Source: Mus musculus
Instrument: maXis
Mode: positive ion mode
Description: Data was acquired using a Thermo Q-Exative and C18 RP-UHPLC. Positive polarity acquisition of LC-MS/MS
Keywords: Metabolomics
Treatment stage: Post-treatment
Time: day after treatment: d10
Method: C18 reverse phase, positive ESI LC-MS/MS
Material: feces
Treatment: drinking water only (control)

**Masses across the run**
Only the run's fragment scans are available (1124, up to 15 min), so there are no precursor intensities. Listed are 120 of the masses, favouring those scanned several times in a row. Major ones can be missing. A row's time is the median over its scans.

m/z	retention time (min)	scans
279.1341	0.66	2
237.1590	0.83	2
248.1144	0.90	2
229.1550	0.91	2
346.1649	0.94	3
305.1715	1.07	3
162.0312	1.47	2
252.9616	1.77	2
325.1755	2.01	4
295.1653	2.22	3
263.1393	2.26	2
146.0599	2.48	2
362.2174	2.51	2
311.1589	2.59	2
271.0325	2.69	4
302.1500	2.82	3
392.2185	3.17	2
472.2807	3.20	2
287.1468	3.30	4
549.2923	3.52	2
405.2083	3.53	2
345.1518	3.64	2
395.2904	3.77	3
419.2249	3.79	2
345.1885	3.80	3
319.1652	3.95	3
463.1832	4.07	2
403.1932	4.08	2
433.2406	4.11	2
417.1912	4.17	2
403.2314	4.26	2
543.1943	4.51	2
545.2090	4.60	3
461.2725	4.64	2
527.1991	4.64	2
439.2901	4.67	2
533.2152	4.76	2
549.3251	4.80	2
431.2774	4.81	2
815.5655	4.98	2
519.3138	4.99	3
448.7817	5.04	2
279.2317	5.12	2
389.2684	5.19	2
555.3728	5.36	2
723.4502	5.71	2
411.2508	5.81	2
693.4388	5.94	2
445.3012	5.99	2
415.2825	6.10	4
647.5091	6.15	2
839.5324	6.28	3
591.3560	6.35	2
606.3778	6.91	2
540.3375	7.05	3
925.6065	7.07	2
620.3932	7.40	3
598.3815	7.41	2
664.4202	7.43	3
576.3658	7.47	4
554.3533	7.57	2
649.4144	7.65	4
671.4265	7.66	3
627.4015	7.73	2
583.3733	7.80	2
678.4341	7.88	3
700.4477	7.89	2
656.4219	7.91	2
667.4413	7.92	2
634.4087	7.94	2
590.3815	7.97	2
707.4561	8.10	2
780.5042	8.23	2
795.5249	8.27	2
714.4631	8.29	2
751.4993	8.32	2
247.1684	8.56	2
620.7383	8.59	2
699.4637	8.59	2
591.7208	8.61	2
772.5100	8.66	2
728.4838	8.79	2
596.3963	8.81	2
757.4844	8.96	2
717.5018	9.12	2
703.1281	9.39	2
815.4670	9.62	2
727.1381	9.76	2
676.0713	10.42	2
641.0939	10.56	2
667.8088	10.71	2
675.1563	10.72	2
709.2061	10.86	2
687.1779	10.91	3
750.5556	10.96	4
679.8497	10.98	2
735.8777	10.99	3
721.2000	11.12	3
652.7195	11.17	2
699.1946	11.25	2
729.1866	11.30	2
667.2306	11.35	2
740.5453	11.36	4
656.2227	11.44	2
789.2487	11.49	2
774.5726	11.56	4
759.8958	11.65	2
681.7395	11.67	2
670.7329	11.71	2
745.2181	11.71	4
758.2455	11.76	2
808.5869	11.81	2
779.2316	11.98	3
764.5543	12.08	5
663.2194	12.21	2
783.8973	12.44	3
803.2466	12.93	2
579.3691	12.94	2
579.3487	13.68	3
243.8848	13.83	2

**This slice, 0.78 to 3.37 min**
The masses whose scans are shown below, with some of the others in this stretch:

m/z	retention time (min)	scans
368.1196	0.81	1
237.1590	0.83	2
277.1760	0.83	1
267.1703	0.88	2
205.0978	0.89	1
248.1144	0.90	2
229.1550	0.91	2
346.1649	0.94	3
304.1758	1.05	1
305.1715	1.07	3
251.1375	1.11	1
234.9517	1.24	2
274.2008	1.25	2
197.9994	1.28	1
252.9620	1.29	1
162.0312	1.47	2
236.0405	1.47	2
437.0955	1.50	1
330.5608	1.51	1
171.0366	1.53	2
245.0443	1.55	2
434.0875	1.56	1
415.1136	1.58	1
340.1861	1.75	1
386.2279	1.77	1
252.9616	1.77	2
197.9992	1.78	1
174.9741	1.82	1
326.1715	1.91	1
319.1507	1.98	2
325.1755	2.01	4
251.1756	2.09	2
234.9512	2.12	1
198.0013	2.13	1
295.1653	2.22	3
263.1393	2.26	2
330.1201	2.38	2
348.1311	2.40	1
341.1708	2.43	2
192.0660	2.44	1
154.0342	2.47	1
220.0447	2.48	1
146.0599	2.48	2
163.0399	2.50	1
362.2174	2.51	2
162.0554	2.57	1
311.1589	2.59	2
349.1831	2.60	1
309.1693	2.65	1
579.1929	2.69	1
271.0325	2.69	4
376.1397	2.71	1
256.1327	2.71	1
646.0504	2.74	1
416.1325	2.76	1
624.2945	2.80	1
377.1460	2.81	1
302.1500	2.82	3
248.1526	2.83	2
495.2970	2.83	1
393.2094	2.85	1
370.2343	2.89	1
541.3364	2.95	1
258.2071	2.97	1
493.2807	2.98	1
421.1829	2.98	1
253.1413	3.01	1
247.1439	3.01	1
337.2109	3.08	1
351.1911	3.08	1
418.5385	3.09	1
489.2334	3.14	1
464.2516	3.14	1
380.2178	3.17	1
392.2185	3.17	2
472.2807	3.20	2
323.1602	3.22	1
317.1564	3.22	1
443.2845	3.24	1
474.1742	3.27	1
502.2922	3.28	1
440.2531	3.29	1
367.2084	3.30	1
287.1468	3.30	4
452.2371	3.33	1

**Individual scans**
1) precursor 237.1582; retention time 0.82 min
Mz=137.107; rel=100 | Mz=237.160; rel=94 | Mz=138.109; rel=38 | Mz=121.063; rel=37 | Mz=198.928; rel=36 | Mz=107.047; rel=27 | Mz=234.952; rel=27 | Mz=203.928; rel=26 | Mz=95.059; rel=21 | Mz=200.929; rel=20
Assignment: Ion formula probably C13H21N2O2+. This scan alone may not settle the call. Some main peaks are unassigned, so the spectrum may be mixed.

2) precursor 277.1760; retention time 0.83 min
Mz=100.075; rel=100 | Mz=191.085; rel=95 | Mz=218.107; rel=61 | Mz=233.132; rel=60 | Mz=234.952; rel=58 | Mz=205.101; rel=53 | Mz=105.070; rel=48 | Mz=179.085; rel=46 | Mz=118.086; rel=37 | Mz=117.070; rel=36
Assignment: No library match. No formula scored well. By mass alone: 118.086 C5H12NO2+.

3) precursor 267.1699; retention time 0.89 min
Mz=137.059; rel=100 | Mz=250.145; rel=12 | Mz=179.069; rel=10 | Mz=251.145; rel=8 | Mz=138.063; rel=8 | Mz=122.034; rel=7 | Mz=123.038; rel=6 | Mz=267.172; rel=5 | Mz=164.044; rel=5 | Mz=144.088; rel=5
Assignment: Ion formula probably C14H23N2O3+.
Peaks:
  137.059 = C8H9O2+ (loss of C6H14N2O)
  179.069 = C10H11O3+ (loss of C4H12N2)
  250.145 = C14H20NO3+ (loss of NH3)
  267.172 = precursor
Chance of each structure for C14H22N2O3 [M+H]+:
  COc1cc(CCC(=O)NCCCCN)ccc1O 15%
  COc1ccc(CN2CCN(CCO)CC2)cc1O 3%
  not listed 82%

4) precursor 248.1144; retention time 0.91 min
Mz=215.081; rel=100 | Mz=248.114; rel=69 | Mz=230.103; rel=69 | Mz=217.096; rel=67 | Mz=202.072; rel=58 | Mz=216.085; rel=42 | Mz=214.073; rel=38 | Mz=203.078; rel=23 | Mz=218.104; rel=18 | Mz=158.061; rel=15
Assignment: Ion formula probably C11H14N5O2+. This scan alone may not settle the call.
Peaks:
  202.072 = C9H8N5O+ (loss of C2H6O)
  214.073 = C10H8N5O+
  218.104 = C10H12N5O+ (loss of CH2O)
  230.103 = C11H12N5O+ (loss of H2O)
  248.114 = precursor

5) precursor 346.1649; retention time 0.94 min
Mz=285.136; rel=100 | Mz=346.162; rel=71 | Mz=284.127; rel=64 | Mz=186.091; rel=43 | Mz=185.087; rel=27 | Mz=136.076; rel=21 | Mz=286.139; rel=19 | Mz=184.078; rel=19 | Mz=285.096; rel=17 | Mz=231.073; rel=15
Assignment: Ion formula probably C19H24NO5+.
Peaks:
  136.076 = C8H10NO+
  186.091 = C12H12NO+ (loss of C7H12O4)
  284.127 = C17H18NO3+ (loss of C2H6O2)
  346.162 = precursor

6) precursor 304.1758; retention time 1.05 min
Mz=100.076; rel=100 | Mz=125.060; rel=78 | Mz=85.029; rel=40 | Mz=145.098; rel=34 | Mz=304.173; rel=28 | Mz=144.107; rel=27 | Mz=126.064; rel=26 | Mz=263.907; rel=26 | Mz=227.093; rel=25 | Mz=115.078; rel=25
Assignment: Ion formula probably C15H22N5O2+. The call may need more than this one scan. Some main peaks are unassigned, so the spectrum may be mixed.

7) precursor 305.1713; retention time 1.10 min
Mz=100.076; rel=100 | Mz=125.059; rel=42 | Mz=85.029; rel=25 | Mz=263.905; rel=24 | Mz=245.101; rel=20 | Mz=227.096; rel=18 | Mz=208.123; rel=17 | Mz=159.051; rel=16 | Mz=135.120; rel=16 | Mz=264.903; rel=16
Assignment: Ion formula probably C13H25N2O6+. This scan alone may not settle the call.

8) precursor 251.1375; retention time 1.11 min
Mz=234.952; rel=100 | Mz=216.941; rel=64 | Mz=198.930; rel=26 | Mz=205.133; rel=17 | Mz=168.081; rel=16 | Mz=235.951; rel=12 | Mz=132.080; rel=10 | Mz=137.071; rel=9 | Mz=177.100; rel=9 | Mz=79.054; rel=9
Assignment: Ion formula probably C11H20N2NaO3+. Another ion of the same compound would help confirm this. Some main peaks are unassigned, so the spectrum may be mixed.

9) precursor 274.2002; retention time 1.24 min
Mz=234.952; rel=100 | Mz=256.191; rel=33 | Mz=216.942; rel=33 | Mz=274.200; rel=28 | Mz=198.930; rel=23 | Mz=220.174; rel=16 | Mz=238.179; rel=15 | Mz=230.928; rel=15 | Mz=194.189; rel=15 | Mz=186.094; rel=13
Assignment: Ion formula probably C14H28NO4+. This scan alone may not settle the call. Some main peaks are unassigned, so the spectrum may be mixed.

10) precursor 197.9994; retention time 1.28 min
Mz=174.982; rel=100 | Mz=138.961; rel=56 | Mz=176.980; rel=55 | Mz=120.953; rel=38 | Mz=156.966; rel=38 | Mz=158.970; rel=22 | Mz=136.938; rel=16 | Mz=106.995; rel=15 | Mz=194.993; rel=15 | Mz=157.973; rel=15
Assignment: Likely inorganic or metal-containing ion. This scan alone may not settle the call.

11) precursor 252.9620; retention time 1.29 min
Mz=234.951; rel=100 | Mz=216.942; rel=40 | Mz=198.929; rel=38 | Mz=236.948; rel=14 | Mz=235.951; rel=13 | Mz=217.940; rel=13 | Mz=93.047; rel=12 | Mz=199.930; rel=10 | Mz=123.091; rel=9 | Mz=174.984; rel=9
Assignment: Likely inorganic or metal-containing ion. This scan alone may not settle the call.

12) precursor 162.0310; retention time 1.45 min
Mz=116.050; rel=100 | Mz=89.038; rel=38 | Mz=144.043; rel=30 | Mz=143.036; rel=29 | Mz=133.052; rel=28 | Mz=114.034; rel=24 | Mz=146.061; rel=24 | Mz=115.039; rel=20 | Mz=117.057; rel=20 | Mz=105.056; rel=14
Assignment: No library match. No formula scored well. By mass alone: 89.038 C7H5+.

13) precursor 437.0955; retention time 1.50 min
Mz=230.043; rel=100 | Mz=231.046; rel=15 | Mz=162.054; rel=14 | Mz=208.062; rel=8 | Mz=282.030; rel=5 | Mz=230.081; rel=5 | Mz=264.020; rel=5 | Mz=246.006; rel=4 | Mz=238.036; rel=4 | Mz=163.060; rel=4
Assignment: Ion formula probably C20H18N2NaO8+.
Peaks:
  230.081 = C13H12NO3+

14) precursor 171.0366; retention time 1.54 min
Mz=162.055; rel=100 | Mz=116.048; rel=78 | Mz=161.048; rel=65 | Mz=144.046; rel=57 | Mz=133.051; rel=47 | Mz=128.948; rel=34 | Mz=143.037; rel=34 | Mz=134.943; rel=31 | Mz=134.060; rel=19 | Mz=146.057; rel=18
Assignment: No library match. No formula scored well.

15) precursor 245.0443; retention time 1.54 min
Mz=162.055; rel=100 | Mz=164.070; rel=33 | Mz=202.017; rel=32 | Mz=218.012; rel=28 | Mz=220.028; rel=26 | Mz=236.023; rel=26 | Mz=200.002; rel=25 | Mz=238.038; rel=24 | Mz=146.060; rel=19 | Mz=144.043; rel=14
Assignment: Probably not a sample metabolite as such: calcium adduct ion, CaC7H13N2O5+.

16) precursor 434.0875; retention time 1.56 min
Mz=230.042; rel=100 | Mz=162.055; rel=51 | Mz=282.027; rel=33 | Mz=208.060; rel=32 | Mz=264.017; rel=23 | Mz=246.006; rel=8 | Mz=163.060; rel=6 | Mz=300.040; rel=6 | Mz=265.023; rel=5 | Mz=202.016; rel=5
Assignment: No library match. Formula candidates: C15H20N3O10S+, score 0.25.

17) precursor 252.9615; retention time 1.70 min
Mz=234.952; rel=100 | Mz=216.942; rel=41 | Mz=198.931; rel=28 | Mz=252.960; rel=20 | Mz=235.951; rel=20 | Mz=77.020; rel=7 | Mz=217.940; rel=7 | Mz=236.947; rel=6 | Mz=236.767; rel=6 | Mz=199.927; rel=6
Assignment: Likely inorganic or metal-containing ion.

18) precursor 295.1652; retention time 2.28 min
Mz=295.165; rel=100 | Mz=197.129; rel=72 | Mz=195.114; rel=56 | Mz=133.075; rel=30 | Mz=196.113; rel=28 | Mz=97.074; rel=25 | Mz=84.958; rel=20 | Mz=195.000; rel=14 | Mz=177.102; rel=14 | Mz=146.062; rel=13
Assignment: Ion formula probably C15H23N2O4+. This scan alone may not settle the call.

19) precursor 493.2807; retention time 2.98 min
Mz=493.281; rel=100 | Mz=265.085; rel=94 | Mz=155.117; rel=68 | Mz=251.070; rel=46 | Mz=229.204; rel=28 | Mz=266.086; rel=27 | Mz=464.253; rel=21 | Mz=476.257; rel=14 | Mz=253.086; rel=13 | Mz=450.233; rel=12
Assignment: C28H37N4O4+; most likely C28H36N4O4 as [M+H]+. No structure assigned.
Peaks:
  155.117 = C8H15N2O+
  251.070 = C16H11O3+
  253.086 = C16H13O3+
  265.085 = C17H13O3+
  464.253 = C27H34N3O4+ (loss of CH3N)
  476.257 = C28H34N3O4+ (loss of NH3)
  493.281 = precursor
Chance of each structure for C28H36N4O4 [M+H]+:
  O=C1C2c3cc(ccc3OC2c2ccc(O)cc2)C2CC(O)=NCCCN1CCCCNCCCN2 27%
  O=C1CC2NCCCNCCCCN(CCCN1)C(=O)C=Cc1ccc(O)c(c1)Oc1ccc2cc1 15%
  O=C1CC2NCCCNCCCCN(CCCN1)C(=O)C1c3c(cccc32)OC1c1ccc(O)cc1 14%
  not listed 44%

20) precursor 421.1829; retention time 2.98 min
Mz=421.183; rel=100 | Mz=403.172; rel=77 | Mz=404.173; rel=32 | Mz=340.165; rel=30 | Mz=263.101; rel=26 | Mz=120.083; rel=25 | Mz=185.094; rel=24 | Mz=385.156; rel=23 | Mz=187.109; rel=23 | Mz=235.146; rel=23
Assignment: Ion formula probably C20H30NaO8+. This scan alone may not settle the call. Some main peaks are unassigned, so the spectrum may be mixed.

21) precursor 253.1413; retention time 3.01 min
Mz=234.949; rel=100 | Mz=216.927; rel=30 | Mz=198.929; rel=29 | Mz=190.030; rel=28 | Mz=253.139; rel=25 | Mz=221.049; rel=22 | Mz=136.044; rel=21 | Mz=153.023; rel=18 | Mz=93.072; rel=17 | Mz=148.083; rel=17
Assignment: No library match. No formula scored well.

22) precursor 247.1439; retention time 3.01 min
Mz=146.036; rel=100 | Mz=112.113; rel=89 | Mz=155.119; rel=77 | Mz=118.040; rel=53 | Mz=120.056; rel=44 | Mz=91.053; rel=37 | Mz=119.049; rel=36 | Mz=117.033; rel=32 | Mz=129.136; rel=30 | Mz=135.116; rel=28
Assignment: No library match. Formula candidates: C14H19N2O2+, score 0.61. Under C14H19N2O2+: assigned product ions: 155.119 C8H15N2O+, 135.116 C10H15+, 119.049 C8H7O+, 117.033 C8H5O+, 112.113 C7H14N+, 91.053 C7H7+.

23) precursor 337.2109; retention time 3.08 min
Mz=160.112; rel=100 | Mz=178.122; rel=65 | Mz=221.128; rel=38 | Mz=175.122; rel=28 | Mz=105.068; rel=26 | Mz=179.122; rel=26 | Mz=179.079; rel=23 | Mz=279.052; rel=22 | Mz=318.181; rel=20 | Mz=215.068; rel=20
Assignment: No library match. Formula candidates: C18H29N2O4+, score 0.09. By mass alone: 160.112 C11H14N+.

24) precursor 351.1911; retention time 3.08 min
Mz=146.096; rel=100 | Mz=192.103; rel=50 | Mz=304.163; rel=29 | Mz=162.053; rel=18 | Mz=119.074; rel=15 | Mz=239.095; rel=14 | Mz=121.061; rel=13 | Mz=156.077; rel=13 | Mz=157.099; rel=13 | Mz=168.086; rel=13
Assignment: C18H27N2O5+; most likely C18H26N2O5 as [M+H]+. No structure assigned.
Peaks:
  121.061 = C3H9N2O3+
  146.096 = C10H12N+
  168.086 = C5H14NO5+ (loss of C13H13N)
  192.103 = C11H14NO2+ (loss of C7H13NO3)
Chance of each structure for C18H26N2O5 [M+H]+:
  CC(C)CC(NC(=O)C(Cc1ccccc1)NCCC(=O)O)C(=O)O 7%
  CC(C)CCC(=O)N(C(C)C(=O)NO)C(Cc1ccccc1)C(=O)O 5%
  CC(C)CC(NC(=O)C(N)CC(Cc1ccccc1)C(=O)O)C(=O)O 4%
  not listed 84%

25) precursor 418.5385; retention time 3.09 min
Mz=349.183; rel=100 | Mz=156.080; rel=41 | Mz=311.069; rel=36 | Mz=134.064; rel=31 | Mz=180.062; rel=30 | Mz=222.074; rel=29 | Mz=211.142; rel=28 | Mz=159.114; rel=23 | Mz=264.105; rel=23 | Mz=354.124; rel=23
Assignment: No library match. No formula scored well. By mass alone: 156.080 C11H10N+.

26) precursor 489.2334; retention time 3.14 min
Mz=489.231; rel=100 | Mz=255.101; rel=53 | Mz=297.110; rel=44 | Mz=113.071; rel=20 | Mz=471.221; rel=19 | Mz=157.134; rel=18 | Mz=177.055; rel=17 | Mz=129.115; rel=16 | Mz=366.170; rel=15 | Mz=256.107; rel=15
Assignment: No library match. Formula candidates: C24H33N4O7+, score 0.17. Precursor loses H2O to 471.221. By mass alone: 157.134 C8H17N2O+, 113.071 C5H9N2O+.

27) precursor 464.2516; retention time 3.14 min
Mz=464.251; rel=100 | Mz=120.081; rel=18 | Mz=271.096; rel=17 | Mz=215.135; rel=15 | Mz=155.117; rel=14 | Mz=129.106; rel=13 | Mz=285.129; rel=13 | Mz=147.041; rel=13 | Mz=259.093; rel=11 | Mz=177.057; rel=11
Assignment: Ion formula probably C25H35N3NaO4+. Another ion of the same compound would help confirm this.
Peaks:
  120.081 = C8H10N+
  155.117 = C8H15N2O+
  215.135 = C8H20N2NaO3+
  259.093 = C13H16NaO4+
  271.096 = C16H15O4+ (loss of C9H20N3Na)
  464.251 = precursor

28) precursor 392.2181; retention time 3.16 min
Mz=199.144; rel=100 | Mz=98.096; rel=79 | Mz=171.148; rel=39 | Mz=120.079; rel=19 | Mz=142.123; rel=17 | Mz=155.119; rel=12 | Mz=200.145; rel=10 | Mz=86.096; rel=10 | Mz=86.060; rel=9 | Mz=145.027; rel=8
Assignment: Ion formula probably C20H30N3O5+.
Peaks:
  86.060 = C4H8NO+
  86.096 = C5H12N+
  98.096 = C6H12N+
  142.123 = C8H16NO+
  171.148 = C9H19N2O+
  199.144 = C10H19N2O2+ (loss of C10H11NO3)

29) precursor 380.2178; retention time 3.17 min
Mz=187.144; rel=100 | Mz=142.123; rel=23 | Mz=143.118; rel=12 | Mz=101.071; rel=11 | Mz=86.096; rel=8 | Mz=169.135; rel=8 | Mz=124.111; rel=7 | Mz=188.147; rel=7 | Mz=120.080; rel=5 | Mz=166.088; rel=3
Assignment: C19H30N3O5+; most likely C19H29N3O5 as [M+H]+. No structure assigned.
Peaks:
  86.096 = C5H12N+
  101.071 = C4H9N2O+
  120.080 = C8H10N+
  124.111 = C8H14N+
  142.123 = C8H16NO+
  143.118 = C7H15N2O+
  187.144 = C9H19N2O2+ (loss of C10H11NO3)
Chance of each structure for C19H29N3O5 [M+H]+:
  Thr-Leu-Phe, CC(C)CC(NC(=O)C(N)C(C)O)C(=O)NC(Cc1ccccc1)C(=O)O 12%
  Thr-Ile-Phe, CCC(C)C(NC(=O)C(N)C(C)O)C(=O)NC(Cc1ccccc1)C(=O)O 11%
  not listed 77%

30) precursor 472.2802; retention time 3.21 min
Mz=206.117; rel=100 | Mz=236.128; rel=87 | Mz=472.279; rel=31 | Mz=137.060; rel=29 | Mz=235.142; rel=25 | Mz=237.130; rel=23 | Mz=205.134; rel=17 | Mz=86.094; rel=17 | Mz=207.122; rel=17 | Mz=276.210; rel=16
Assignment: Ion formula probably C26H38N3O5+.
Peaks:
  137.060 = C8H9O2+
  205.134 = C12H17N2O+
  206.117 = C12H16NO2+
  236.128 = C13H18NO3+
  472.279 = precursor
Chance of each structure for C26H37N3O5 [M+H]+:
  COc1cc(CCC(=O)NCCCN(CCCCN)C(=O)CCc2ccc(O)cc2)ccc1O (in silico) 7%
  COc1cc(CCC(=O)NCCCCNCCCNC(=O)CCc2ccc(O)cc2)ccc1O (in silico) 3%
  not listed 90%

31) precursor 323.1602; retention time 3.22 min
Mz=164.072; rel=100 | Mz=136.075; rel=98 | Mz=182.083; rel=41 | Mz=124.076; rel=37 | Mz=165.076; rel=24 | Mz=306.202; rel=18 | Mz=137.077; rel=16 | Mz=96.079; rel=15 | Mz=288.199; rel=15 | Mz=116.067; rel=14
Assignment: Composition C16H23N2O5+; not identified further. This scan alone may not settle the call.

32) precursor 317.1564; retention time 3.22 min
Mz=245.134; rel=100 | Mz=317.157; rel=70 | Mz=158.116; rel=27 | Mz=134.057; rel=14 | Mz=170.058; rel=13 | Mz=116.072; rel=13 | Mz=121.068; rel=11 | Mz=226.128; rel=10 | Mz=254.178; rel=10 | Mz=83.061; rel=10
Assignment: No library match. No formula scored well. By mass alone: 83.061 C4H7N2+.

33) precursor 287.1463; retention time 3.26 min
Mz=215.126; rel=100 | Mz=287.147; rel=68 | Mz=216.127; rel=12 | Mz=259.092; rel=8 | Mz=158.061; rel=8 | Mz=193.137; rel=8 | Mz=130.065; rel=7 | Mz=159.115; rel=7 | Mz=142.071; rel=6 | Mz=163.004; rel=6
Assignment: C12H24NaO6+; most likely C12H24O6 as [M+Na]+. No structure assigned. This scan alone may not settle the call.
Chance of each structure for C12H24O6 [M+Na]+:
  3-[2-[2-(2-propoxyethoxy)ethoxy]ethoxy]propanoic acid, CCCOCCOCCOCCOCCC(=O)O 23%
  CC(O)COC(C)COC(C)COC(C)C(=O)O (in silico) 4%
  CC(C)OCCOCCOCCOCCC(=O)O 3%
  not listed 70%

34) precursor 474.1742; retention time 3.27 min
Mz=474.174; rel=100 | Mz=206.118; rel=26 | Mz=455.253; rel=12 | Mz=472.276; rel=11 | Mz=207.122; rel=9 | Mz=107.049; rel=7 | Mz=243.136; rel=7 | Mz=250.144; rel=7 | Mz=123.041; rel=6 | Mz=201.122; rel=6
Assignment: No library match. No formula scored well.

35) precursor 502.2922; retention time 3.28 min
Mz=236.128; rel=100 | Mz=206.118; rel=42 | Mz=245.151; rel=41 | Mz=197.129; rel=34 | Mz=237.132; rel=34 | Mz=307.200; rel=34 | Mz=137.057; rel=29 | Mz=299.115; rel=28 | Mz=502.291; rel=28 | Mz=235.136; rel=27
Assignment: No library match. No formula scored well.

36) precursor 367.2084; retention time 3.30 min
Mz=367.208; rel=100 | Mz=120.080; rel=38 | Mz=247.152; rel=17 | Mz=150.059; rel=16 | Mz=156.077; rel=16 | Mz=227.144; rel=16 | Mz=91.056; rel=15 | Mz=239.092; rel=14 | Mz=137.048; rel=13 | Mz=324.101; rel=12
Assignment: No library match. No formula scored well.

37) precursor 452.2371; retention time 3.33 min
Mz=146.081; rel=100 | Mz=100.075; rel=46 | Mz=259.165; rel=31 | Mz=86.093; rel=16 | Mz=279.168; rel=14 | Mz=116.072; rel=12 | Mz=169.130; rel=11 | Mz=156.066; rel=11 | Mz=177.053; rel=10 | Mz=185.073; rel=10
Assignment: C22H34N3O7+; most likely C22H33N3O7 as [M+H]+. No structure assigned. Class: Carboxylic acids and derivatives. This scan alone may not settle the call.
Peaks:
  100.075 = C5H10NO+
  146.081 = C6H12NO3+
  156.066 = C7H10NO3+
  259.165 = C12H23N2O4+ (loss of C10H11NO3)

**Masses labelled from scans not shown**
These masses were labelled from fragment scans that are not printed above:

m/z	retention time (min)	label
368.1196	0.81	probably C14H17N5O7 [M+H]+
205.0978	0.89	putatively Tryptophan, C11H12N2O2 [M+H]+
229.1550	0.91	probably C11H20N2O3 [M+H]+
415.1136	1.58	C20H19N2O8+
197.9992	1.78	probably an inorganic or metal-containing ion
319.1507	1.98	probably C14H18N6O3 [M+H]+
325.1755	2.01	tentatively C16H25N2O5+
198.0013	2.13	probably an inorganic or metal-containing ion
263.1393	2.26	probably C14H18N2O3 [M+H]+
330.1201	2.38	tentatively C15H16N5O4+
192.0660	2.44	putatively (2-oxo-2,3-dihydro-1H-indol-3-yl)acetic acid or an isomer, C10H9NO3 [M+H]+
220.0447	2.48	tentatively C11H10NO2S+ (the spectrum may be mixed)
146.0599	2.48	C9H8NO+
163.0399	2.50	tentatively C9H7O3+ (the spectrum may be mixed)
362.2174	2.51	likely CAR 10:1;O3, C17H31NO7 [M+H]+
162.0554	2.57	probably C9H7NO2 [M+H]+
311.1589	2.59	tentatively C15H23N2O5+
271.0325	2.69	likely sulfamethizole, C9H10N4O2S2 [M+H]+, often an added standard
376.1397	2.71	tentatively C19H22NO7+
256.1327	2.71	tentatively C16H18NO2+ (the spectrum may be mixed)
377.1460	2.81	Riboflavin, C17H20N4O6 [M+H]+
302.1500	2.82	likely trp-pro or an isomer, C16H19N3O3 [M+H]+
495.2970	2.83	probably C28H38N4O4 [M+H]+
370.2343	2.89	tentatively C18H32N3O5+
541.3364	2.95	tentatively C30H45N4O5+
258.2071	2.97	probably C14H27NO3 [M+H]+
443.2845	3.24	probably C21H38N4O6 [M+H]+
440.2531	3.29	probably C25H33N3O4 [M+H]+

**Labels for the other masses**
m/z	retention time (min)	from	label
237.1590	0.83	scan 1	tentatively C13H21N2O2+ (the spectrum may be mixed)
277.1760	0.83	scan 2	unknown
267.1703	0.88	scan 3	tentatively C14H23N2O3+
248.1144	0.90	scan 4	tentatively C11H14N5O2+
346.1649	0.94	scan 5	tentatively C19H24NO5+
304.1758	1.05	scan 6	tentatively C15H22N5O2+ (the spectrum may be mixed)
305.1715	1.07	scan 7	tentatively C13H25N2O6+
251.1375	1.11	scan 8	tentatively C11H20N2NaO3+ (the spectrum may be mixed)
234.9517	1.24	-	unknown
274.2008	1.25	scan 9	tentatively C14H28NO4+ (the spectrum may be mixed)
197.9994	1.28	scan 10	probably an inorganic or metal-containing ion
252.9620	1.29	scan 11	probably an inorganic or metal-containing ion
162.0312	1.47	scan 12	unknown
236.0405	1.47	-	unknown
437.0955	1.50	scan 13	tentatively C20H18N2NaO8+
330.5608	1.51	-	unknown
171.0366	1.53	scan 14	unknown
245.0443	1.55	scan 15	probably a calcium adduct ion
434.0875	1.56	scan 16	unknown
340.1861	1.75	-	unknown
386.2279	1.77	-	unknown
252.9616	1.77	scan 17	probably an inorganic or metal-containing ion
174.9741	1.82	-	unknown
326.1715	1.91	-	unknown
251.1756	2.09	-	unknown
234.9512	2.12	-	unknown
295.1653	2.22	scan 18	tentatively C15H23N2O4+
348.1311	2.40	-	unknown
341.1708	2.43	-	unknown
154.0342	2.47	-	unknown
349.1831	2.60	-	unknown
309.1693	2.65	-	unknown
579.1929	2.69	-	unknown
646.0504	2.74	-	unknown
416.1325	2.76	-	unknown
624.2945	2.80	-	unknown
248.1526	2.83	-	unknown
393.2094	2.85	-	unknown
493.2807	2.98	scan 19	probably C28H36N4O4 [M+H]+
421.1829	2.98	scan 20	tentatively C20H30NaO8+ (the spectrum may be mixed)
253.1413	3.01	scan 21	unknown
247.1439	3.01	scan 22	unknown
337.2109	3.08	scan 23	unknown
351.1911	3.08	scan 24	probably C18H26N2O5 [M+H]+
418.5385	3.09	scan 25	unknown
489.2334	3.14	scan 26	unknown
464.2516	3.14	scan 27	tentatively C25H35N3NaO4+
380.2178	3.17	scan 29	probably C19H29N3O5 [M+H]+
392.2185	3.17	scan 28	tentatively C20H30N3O5+
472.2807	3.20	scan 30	tentatively C26H38N3O5+
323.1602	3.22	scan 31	probably C16H23N2O5+
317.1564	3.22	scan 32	unknown
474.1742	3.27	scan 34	unknown
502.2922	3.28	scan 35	unknown
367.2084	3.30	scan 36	unknown
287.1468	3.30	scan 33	probably C12H24O6 [M+Na]+
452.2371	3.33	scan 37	probably C22H33N3O7 [M+H]+